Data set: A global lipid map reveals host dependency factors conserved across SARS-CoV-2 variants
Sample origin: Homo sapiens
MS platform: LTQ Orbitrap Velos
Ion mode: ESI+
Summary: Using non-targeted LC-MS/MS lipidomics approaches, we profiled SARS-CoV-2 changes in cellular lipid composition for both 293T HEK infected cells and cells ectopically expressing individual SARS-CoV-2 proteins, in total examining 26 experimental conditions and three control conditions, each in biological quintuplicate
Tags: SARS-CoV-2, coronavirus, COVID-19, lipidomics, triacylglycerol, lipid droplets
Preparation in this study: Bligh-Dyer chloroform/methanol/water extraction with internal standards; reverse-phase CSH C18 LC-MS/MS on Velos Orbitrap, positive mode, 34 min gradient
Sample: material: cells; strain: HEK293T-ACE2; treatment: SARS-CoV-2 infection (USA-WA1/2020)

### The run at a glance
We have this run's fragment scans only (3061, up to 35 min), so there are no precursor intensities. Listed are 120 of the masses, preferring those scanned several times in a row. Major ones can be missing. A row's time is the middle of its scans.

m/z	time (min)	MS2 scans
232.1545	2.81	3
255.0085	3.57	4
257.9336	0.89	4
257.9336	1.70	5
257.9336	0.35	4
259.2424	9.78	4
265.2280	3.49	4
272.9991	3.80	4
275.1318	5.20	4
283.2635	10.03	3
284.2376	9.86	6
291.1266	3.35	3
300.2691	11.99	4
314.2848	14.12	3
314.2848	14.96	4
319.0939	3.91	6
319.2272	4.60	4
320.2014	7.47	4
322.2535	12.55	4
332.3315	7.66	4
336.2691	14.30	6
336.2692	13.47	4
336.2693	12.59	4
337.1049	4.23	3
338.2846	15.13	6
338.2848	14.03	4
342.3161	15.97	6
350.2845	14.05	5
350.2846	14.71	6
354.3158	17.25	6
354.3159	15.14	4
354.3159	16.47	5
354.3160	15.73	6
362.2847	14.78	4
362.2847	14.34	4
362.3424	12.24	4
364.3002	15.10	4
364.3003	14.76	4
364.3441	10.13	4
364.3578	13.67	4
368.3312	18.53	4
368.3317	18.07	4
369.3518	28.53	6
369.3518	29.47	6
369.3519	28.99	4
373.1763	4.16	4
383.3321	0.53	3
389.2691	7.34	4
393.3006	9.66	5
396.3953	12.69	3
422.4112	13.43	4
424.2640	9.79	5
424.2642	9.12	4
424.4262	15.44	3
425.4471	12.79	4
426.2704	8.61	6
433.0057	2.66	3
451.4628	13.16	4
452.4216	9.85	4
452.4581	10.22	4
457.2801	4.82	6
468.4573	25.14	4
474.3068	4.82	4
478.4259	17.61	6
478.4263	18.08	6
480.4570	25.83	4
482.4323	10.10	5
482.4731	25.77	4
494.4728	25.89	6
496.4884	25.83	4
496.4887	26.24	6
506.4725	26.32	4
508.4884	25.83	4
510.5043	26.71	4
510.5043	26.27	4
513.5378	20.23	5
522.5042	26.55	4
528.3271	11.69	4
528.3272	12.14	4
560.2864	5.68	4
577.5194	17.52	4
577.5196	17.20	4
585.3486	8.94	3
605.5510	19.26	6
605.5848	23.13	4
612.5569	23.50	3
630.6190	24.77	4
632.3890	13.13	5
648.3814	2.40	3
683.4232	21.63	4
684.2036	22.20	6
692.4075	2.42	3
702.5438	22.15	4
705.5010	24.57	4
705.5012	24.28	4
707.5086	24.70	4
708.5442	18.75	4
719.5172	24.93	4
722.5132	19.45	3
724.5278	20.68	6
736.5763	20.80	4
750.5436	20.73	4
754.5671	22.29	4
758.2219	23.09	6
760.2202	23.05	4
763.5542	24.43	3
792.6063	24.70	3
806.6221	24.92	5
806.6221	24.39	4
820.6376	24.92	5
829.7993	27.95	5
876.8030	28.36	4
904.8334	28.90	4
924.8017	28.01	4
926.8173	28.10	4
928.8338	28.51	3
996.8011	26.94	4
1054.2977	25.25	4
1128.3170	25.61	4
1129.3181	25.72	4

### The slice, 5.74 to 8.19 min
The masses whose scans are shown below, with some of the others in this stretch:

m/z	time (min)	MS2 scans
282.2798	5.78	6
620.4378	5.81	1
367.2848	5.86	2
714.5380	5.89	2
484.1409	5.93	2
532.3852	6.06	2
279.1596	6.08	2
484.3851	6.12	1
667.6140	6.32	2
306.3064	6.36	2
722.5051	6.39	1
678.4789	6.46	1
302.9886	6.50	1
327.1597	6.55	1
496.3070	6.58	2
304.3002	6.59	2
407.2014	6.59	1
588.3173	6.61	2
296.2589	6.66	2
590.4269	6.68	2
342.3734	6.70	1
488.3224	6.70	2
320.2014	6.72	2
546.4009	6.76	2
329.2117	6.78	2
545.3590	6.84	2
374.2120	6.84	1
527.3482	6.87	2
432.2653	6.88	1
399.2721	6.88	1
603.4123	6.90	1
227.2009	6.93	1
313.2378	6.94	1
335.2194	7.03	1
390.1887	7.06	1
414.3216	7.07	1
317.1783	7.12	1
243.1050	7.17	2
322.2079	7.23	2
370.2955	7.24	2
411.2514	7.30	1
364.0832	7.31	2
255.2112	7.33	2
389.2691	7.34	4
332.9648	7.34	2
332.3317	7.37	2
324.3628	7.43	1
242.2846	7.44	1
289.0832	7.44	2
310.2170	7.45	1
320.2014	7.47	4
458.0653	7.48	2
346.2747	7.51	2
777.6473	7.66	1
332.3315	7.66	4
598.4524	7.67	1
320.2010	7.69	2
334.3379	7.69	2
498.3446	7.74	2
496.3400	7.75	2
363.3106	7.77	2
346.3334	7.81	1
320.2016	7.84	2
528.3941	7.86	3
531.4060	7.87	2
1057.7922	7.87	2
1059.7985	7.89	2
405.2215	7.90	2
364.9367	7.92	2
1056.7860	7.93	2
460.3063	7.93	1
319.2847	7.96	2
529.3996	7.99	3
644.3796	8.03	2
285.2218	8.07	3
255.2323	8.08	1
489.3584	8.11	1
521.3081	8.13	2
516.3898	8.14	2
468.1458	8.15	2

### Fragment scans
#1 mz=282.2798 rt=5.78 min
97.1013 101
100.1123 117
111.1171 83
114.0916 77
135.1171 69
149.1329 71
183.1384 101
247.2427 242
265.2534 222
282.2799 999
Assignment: A weak lead: FA 18:1 amide, C18H35NO, [M+H]+. Confidence 0.52.
Assigned peaks:
  97.1013 = C7H13+ loss of C11H23NO
  100.1123 = C6H14N+ loss of C12H22O
  111.1171 = C8H15+ loss of C10H21NO
  114.0916 = C6H12NO+ loss of C12H24
  135.1171 = C10H15+
  149.1329 = C11H17+
  247.2427 = C18H31+ loss of H2O + NH3
  265.2534 = C18H33O+ loss of NH3
  282.2799 = C18H36NO+ precursor

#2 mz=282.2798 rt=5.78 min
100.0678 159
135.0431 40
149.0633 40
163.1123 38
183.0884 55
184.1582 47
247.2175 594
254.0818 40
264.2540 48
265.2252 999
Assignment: Ion formula probably C18H36NO+. Some main peaks are unassigned, so the spectrum may be mixed.

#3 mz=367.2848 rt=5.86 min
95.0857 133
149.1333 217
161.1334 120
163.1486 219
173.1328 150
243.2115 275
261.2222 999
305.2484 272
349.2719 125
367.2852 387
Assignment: [M+H]+ of C22H38O4; a weak lead is CCCCCC=CCC=CCC=CCCCCC(=O)OCCOCCO or something close to it. Confidence 0.51. Likely class: Fatty Acyls.
Assigned peaks:
  95.0857 = C7H11+
  149.1333 = C11H17+
  161.1334 = C12H17+
  163.1486 = C12H19+
  173.1328 = C13H17+
  261.2222 = C18H29O+ loss of C4H10O3
  305.2484 = C20H33O2+ loss of C2H6O2
  367.2852 = C22H39O4+ precursor
Possible structures for C22H38O4 [M+H]+ (probability):
  CCCCCC=CCC=CCC=CCCCCC(=O)OCCOCCO (42%)
  CCC=CCC=CCC=CCCCCCCCC(=O)OC(CO)COC (12%)
  something else (46%)

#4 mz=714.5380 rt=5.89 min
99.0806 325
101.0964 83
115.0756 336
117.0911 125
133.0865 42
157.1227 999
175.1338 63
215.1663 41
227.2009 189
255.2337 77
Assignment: Ion formula probably C36H76NO12+. Confidence 0.69.
Assigned peaks:
  99.0806 = C6H11O+
  101.0964 = C6H13O+
  115.0756 = C6H11O2+
  117.0911 = C6H13O2+
  133.0865 = C6H13O3+
  157.1227 = C9H17O2+
  175.1338 = C9H19O3+
  227.2009 = C14H27O2+
Possible structures for C36H72O12 [M+NH4]+ (probability):
  C=CCOCC(C)OCC(C)OCC(C)OCC(C)OCC(C)OCC(C)OCC(C)OCC(C)OCC(C)OCC(C)OCC(C)O (in silico) (17%)
  something else (83%)

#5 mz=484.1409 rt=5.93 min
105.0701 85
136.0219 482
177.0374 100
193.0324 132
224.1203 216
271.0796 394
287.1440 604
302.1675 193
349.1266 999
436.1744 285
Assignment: Formula candidates: C23H27NNaO7S+ 0.50. The first would be C23H27NO7S as [M+Na]+. Under C23H27NNaO7S+: peaks explained: 436.1744 C23H27NNaO6+, 136.0219 C7H6NS+, 105.0701 C8H9+.

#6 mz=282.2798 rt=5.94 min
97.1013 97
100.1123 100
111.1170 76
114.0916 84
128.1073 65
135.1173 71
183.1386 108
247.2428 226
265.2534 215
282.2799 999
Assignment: A weak lead: FA 18:1 amide, C18H35NO, [M+H]+. Confidence 0.59.
Assigned peaks:
  97.1013 = C7H13+ loss of C11H23NO
  100.1123 = C6H14N+ loss of C12H22O
  111.1170 = C8H15+ loss of C10H21NO
  114.0916 = C6H12NO+ loss of C12H24
  128.1073 = C7H14NO+ loss of C11H22
  135.1173 = C10H15+
  247.2428 = C18H31+ loss of H2O + NH3
  265.2534 = C18H33O+ loss of NH3
  282.2799 = C18H36NO+ precursor

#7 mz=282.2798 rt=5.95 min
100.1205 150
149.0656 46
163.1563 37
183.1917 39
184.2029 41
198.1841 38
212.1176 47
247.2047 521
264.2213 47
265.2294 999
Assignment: Ion formula probably C18H36NO+. Some main peaks are unassigned, so the spectrum may be mixed.

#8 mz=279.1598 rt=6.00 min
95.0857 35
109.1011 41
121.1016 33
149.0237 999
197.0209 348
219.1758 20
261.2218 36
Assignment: Ion C16H23O4+, likely [M+H]+ of C16H22O4; structure open. Confidence 0.89.
Assigned peaks:
  109.1011 = C8H13+ loss of C8H10O4
  149.0237 = C8H5O3+ loss of C8H18O
Possible structures for C16H22O4 [M+H]+ (probability):
  Dibutyl phthalate, CCCCOC(=O)c1ccccc1C(=O)OCCCC (10%)
  Diisobutyl phthalate, CC(C)COC(=O)c1ccccc1C(=O)OCC(C)C (5%)
  Octyl hydrogen phthalate, CCCCCCCCOC(=O)c1ccccc1C(=O)O (4%)
  something else (81%)

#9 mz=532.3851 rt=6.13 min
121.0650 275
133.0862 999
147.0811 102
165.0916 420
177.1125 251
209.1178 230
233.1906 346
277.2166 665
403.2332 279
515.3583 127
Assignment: [M+NH4]+ of C28H50O8, probably CC(C)(C)CC(C)(C)c1ccc(OCCOCCOCCOCCOCCOCCOCCO)cc1. Confidence 0.74. Likely class: Benzene and substituted derivatives.
Assigned peaks:
  121.0650 = C8H9O+
  147.0811 = C10H11O+
  165.0916 = C10H13O2+
  209.1178 = C12H17O3+
  233.1906 = C16H25O+ (piece *CCOc1ccc(C(C)(C)CC(C)(C)C)cc1)
  277.2166 = C18H29O2+ (piece *CCOCCOc1ccc(C(C)(C)CC(C)(C)C)cc1)
  403.2332 = C20H35O8+ (piece *c1ccc(OCCOCCOCCOCCOCCOCCOCCO)cc1)
  515.3583 = C28H51O8+ loss of NH3
Possible structures for C28H50O8 [M+NH4]+ (probability):
  CC(C)(C)CC(C)(C)c1ccc(OCCOCCOCCOCCOCCOCCOCCO)cc1 (74%)
  something else (26%)

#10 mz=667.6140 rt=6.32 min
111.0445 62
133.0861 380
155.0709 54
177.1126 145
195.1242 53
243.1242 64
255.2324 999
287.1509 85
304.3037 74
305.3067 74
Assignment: Small ions: 155.0709 C8H11O3+, 133.0861 C6H13O3+, 111.0445 C6H7O2+. Possible markers: 133.0861 (polyethylene glycol unit).

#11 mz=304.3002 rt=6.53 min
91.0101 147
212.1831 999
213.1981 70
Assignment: Ion formula probably C21H38N+. Some main peaks are unassigned, so the spectrum may be mixed.

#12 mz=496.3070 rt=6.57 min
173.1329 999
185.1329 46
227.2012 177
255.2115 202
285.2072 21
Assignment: Formula candidates: C30H42NO5+ 0.87. Under C30H42NO5+: fragments: 255.2115 C19H27+, 227.2012 C14H27O2+, 185.1329 C14H17+, 173.1329 C13H17+.

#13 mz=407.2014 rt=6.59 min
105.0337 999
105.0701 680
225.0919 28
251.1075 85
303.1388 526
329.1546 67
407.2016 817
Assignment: Ion C29H27O2+, likely [M+H]+ of C29H26O2; structure open. Confidence 0.98. Likely class: Benzene and substituted derivatives.
Assigned peaks:
  105.0337 = C7H5O+
  105.0701 = C8H9+
  251.1075 = C17H15O2+ loss of C12H12
  303.1388 = C21H19O2+ loss of C8H8
  329.1546 = C23H21O2+ loss of C6H6
  407.2016 = C29H27O2+ precursor

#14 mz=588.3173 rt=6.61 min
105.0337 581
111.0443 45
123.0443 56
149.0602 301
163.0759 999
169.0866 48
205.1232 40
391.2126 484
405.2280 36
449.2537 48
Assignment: Formula candidates: C32H46NO9+ 0.87. The first would be C32H42O9 as [M+NH4]+. Under C32H46NO9+: fragment formulas: 449.2537 C25H37O7+, 391.2126 C22H31O6+, 205.1232 C13H17O2+, 169.0866 C9H13O3+, 163.0759 C10H11O2+, 149.0602 C9H9O2+, 123.0443 C7H7O2+, 111.0443 C6H7O2+, 105.0337 C7H5O+.

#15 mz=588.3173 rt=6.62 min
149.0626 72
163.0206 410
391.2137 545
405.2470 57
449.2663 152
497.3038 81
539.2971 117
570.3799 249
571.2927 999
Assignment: Losses from the precursor: NH3 to 571.2927.

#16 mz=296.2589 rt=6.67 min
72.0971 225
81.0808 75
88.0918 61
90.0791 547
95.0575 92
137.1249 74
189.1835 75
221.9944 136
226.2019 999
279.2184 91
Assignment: Ion formula probably C18H34NO2+. Some main peaks are unassigned, so the spectrum may be mixed.

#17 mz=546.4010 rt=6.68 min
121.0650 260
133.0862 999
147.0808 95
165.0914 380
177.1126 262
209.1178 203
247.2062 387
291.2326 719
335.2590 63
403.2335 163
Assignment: [M+NH4]+ of C29H52O8; a weak lead is CCCCCCCCCc1ccc(OCCOCCOCCOCCOCCOCCOCCO)cc1 or something close to it. Confidence 0.51.
Assigned peaks:
  121.0650 = C8H9O+
  147.0808 = C10H11O+
  165.0914 = C10H13O2+
  209.1178 = C12H17O3+
  247.2062 = C17H27O+
  291.2326 = C19H31O2+
  403.2335 = C20H35O8+ loss of C9H21N
Possible structures for C29H52O8 [M+NH4]+ (probability):
  CCCCCCCCCc1ccc(OCCOCCOCCOCCOCCOCCOCCO)cc1 (21%)
  CCCCCCC(C)(C)c1ccc(OCCOCCOCCOCCOCCOCCOCCO)cc1 (17%)
  something else (62%)

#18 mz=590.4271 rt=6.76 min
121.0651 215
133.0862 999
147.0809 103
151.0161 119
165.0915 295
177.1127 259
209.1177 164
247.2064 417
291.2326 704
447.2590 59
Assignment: [M+NH4]+ of C31H56O9; a weak lead is CCCCCCCCCc1ccc(OCCOCCOCCOCCOCCOCCOCCOCCO)cc1 or something close to it. Confidence 0.52. Likely class: Phenol ethers.
Assigned peaks:
  121.0651 = C8H9O+
  147.0809 = C10H11O+
  165.0915 = C10H13O2+
  209.1177 = C12H17O3+
  247.2064 = C17H27O+
  291.2326 = C19H31O2+
  447.2590 = C22H39O9+ loss of C9H21N
Possible structures for C31H56O9 [M+NH4]+ (probability):
  CCCCCCCCCc1ccc(OCCOCCOCCOCCOCCOCCOCCOCCO)cc1 (40%)
  CCCCCCC(C)(C)c1ccc(OCCOCCOCCOCCOCCOCCOCCOCCO)cc1 (8%)
  CCCCC(CCCC)c1ccc(OCCOCCOCCOCCOCCOCCOCCOCCO)cc1 (4%)
  CCC(C)CCC(CC)c1ccc(OCCOCCOCCOCCOCCOCCOCCOCCO)cc1 (4%)
  something else (44%)

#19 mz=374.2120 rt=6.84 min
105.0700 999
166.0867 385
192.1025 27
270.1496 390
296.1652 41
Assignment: Ion formula C25H28NO2+; adduct and structure open. Confidence 0.98.
Assigned peaks:
  105.0700 = C8H9+
  166.0867 = C9H12NO2+
  270.1496 = C17H20NO2+ loss of C8H8
  296.1652 = C19H22NO2+ loss of C6H6

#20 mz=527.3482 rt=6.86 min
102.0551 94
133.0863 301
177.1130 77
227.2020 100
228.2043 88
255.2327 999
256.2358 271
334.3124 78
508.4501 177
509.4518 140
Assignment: Formula candidates: C31H47N2O5+ 0.31. Small ions: 133.0863 C6H13O3+, 102.0551 C4H8NO2+. Possible markers: 133.0863 (polyethylene glycol unit).

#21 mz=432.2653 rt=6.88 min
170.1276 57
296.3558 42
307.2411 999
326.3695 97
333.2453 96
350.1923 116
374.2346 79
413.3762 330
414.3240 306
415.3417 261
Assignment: Ion formula probably C27H34N3O2+.

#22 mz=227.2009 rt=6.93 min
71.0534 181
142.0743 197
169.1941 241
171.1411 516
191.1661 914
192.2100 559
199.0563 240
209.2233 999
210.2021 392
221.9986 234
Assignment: Ion formula C14H27O2+; adduct and structure open. This scan alone may not settle the call. Some main peaks are unassigned, so the spectrum may be mixed.

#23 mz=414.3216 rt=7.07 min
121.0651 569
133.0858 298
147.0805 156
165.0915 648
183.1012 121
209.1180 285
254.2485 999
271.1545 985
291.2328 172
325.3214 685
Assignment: Ion formula C23H44NO5+; adduct and structure open. Confidence 0.93.
Assigned peaks:
  121.0651 = C8H9O+
  147.0805 = C10H11O+
  165.0915 = C10H13O2+
  183.1012 = C10H15O3+
  209.1180 = C12H17O3+
  254.2485 = C16H32NO+ loss of C7H12O4
  271.1545 = C14H23O5+ loss of C9H21N

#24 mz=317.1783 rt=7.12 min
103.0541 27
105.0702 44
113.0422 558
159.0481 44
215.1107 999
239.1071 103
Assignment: Ion C16H29O4S+, likely [M+H]+ of C16H28O4S; structure open. Confidence 0.72.
Assigned peaks:
  105.0702 = C8H9+
  113.0422 = C6H9S+
  159.0481 = C7H11O2S+ loss of C9H18O2
  215.1107 = C11H19O2S+ loss of C5H10O2

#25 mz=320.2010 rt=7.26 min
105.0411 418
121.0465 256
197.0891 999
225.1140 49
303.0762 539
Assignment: Ion formula probably C22H26NO+. This scan alone may not settle the call. Some main peaks are unassigned, so the spectrum may be mixed.

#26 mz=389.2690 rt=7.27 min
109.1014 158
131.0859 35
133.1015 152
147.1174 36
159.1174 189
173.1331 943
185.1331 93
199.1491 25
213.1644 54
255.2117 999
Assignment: Ion C24H37O4+, likely [M+H]+ of C24H36O4; structure open. Confidence 0.99. Likely class: Prenol lipids.
Assigned peaks:
  109.1014 = C8H13+
  133.1015 = C10H13+
  159.1174 = C12H15+
  173.1331 = C13H17+
  185.1331 = C14H17+
  213.1644 = C16H21+ loss of C8H16O4
  255.2117 = C19H27+ loss of C5H10O4
Possible structures for C24H36O4 [M+H]+ (probability):
  CC(C)c1ccc2c(c1)CCC1C(C)(C(=O)OCCOCCO)CCCC21C (48%)
  CC(C)c1ccc2c(c1)CCC1CC(C)(C(=O)OCCOCCO)CCC21C (10%)
  something else (42%)

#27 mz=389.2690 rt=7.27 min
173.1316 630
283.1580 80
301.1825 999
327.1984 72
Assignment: Ion formula C24H37O4+; adduct and structure open. This scan alone may not settle the call.

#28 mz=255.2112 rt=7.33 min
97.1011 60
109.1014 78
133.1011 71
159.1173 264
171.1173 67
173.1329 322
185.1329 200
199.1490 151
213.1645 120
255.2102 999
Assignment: Ion formula C19H27+; adduct and structure open. Confidence 1.00.
Assigned peaks:
  97.1011 = C7H13+ loss of C12H14
  109.1014 = C8H13+ loss of C11H14
  133.1011 = C10H13+ loss of C9H14
  159.1173 = C12H15+ loss of C7H12
  171.1173 = C13H15+ loss of C6H12
  173.1329 = C13H17+ loss of C6H10
  185.1329 = C14H17+ loss of C5H10
  199.1490 = C15H19+ loss of C4H8
  213.1645 = C16H21+ loss of C3H6
  255.2102 = C19H27+ precursor

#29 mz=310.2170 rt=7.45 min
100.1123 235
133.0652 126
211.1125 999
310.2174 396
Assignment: Ion C21H28NO+, likely [M+H]+ of C21H27NO; structure open. Confidence 0.94.
Assigned peaks:
  100.1123 = C6H14N+
  133.0652 = C9H9O+ loss of C12H19N
  211.1125 = C15H15O+ loss of C6H13N
  310.2174 = C21H28NO+ precursor

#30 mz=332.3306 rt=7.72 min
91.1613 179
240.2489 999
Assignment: Ion formula probably C23H42N+. This scan alone may not settle the call. Some main peaks are unassigned, so the spectrum may be mixed.

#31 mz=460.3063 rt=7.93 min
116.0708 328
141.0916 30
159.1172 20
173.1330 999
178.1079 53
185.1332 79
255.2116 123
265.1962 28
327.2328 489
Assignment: Ion formula C27H42NO5+; adduct and structure open. Confidence 0.99. Likely class: Prenol lipids.
Assigned peaks:
  116.0708 = C5H10NO2+
  173.1330 = C13H17+
  178.1079 = C7H16NO4+
  185.1332 = C14H17+
  255.2116 = C19H27+
  327.2328 = C22H31O2+ loss of C5H11NO3

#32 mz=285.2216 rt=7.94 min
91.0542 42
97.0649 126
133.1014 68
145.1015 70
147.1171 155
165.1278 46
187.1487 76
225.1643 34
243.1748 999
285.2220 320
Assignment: Ion formula C20H29O+; adduct and structure open. Confidence 0.99. Likely class: Prenol lipids.
Assigned peaks:
  91.0542 = C7H7+ loss of C13H22O
  97.0649 = C6H9O+ loss of C14H20
  133.1014 = C10H13+ loss of C10H16O
  145.1015 = C11H13+ loss of C9H16O
  147.1171 = C11H15+ loss of C9H14O
  165.1278 = C11H17O+ loss of C9H12
  187.1487 = C14H19+ loss of C6H10O
  243.1748 = C17H23O+ loss of C3H6
  285.2220 = C20H29O+ precursor

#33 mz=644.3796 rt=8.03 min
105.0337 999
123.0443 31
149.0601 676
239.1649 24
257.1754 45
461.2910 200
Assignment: Formula candidates: C36H54NO9+ 0.74. The first would be C36H50O9 as [M+NH4]+. Under C36H54NO9+: assigned product ions: 461.2910 C27H41O6+, 257.1754 C14H25O4+, 149.0601 C9H9O2+, 105.0337 C7H5O+.

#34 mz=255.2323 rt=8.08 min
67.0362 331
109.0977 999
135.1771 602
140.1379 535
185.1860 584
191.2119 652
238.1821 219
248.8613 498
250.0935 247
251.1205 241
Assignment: Ion formula C16H31O2+; adduct and structure open. This scan alone may not settle the call. Some main peaks are unassigned, so the spectrum may be mixed.

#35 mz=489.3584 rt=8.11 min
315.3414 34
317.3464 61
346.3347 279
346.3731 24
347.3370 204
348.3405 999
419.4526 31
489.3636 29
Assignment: Ion formula C30H49O5+; adduct and structure open. This scan alone may not settle the call. Confidence 0.90.
Possible structures for C30H48O5 [M+H]+ (probability):
  bayogenin, CC1(C)CCC2(C(=O)O)CCC3(C)C(=CCC4C5(C)CC(O)C(O)C(C)(CO)C5CCC43C)C2C1 (11%)
  something else (89%)

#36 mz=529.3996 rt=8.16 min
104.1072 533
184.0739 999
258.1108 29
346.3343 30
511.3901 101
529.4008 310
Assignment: Formula candidates: C32H53N2O4+ 0.72; C25H58N2O7P+ 0.25. The first would be C32H52N2O4 as [M+H]+. Under C32H53N2O4+: assigned ions: 511.3901 C32H51N2O3+, 104.1072 C5H14NO+. Losses from the precursor: H2O to 511.3901.

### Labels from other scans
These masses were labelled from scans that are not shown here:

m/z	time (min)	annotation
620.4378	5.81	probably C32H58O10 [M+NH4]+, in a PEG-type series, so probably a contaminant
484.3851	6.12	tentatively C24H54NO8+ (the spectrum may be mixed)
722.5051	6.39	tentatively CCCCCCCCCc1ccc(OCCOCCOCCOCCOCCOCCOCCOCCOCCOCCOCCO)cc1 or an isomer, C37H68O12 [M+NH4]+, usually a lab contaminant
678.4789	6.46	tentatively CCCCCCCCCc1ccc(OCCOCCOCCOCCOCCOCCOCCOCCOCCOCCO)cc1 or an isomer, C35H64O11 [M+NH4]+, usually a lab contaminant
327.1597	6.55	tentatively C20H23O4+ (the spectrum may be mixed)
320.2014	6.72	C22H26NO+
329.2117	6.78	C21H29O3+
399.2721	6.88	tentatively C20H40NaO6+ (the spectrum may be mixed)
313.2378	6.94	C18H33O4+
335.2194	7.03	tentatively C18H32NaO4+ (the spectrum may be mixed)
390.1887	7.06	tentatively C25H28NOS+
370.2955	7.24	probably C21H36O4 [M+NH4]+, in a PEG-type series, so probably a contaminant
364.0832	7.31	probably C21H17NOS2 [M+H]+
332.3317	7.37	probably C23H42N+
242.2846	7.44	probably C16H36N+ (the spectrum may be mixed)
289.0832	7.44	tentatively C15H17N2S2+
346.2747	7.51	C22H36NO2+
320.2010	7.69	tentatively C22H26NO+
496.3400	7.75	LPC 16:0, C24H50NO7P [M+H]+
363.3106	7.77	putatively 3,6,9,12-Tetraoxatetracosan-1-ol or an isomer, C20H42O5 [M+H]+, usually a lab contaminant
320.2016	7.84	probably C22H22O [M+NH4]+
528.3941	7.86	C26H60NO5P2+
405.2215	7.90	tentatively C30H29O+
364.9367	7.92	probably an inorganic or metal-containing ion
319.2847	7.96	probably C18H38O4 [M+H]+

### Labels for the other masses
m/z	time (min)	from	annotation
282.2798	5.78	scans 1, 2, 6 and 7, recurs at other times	tentatively FA 18:1 amide, C18H35NO [M+H]+, usually a lab contaminant (perhaps background, or a peak's tail)
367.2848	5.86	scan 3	tentatively CCCCCC=CCC=CCC=CCCCCC(=O)OCCOCCO or an isomer, C22H38O4 [M+H]+
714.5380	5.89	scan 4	tentatively C36H76NO12+
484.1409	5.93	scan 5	unknown
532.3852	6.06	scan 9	likely CC(C)(C)CC(C)(C)c1ccc(OCCOCCOCCOCCOCCOCCOCCO)cc1, C28H50O8 [M+NH4]+, usually a lab contaminant
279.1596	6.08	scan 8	probably C16H22O4 [M+H]+
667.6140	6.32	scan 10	unknown
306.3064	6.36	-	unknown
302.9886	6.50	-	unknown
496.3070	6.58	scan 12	unknown
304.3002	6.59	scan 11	tentatively C21H38N+ (the spectrum may be mixed)
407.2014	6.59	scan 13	probably C29H26O2 [M+H]+
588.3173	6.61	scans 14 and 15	unknown
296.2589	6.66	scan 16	tentatively C18H34NO2+ (the spectrum may be mixed)
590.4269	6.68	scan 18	tentatively CCCCCCCCCc1ccc(OCCOCCOCCOCCOCCOCCOCCOCCO)cc1 or an isomer, C31H56O9 [M+NH4]+, usually a lab contaminant
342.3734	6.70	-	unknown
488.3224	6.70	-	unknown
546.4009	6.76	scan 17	tentatively CCCCCCCCCc1ccc(OCCOCCOCCOCCOCCOCCOCCO)cc1 or an isomer, C29H52O8 [M+NH4]+, usually a lab contaminant
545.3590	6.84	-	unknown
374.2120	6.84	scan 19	C25H28NO2+
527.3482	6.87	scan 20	unknown
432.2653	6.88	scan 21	tentatively C27H34N3O2+
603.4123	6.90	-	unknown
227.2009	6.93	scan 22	probably C14H27O2+ (the spectrum may be mixed)
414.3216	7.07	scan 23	C23H44NO5+, in a PEG-type series, so probably a contaminant
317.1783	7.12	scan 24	probably C16H28O4S [M+H]+
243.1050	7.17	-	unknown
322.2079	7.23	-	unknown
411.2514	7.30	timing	probably [M+Na]+ of the molecule that gives 389.2691 (C24H36O4)
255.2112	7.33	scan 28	C19H27+
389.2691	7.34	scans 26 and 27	probably C24H36O4 [M+H]+
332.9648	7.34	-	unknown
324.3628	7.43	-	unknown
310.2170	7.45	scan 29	probably C21H27NO [M+H]+
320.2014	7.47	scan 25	tentatively C22H26NO+ (the spectrum may be mixed)
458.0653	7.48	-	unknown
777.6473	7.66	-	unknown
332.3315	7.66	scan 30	tentatively C23H42N+ (the spectrum may be mixed)
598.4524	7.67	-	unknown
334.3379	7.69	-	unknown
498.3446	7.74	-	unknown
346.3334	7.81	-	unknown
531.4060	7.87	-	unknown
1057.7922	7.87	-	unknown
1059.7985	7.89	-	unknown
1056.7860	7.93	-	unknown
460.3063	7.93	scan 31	C27H42NO5+
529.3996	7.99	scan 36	unknown
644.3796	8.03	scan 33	unknown
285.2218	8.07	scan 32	C20H29O+
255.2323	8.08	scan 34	probably C16H31O2+ (the spectrum may be mixed)
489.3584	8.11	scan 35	probably C30H49O5+
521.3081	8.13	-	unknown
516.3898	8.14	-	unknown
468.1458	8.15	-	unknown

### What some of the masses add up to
- At 7.34 min, 2 masses probably come from one molecule, C24H36O4: 389.2691 [M+H]+ and 411.2514 [M+Na]+.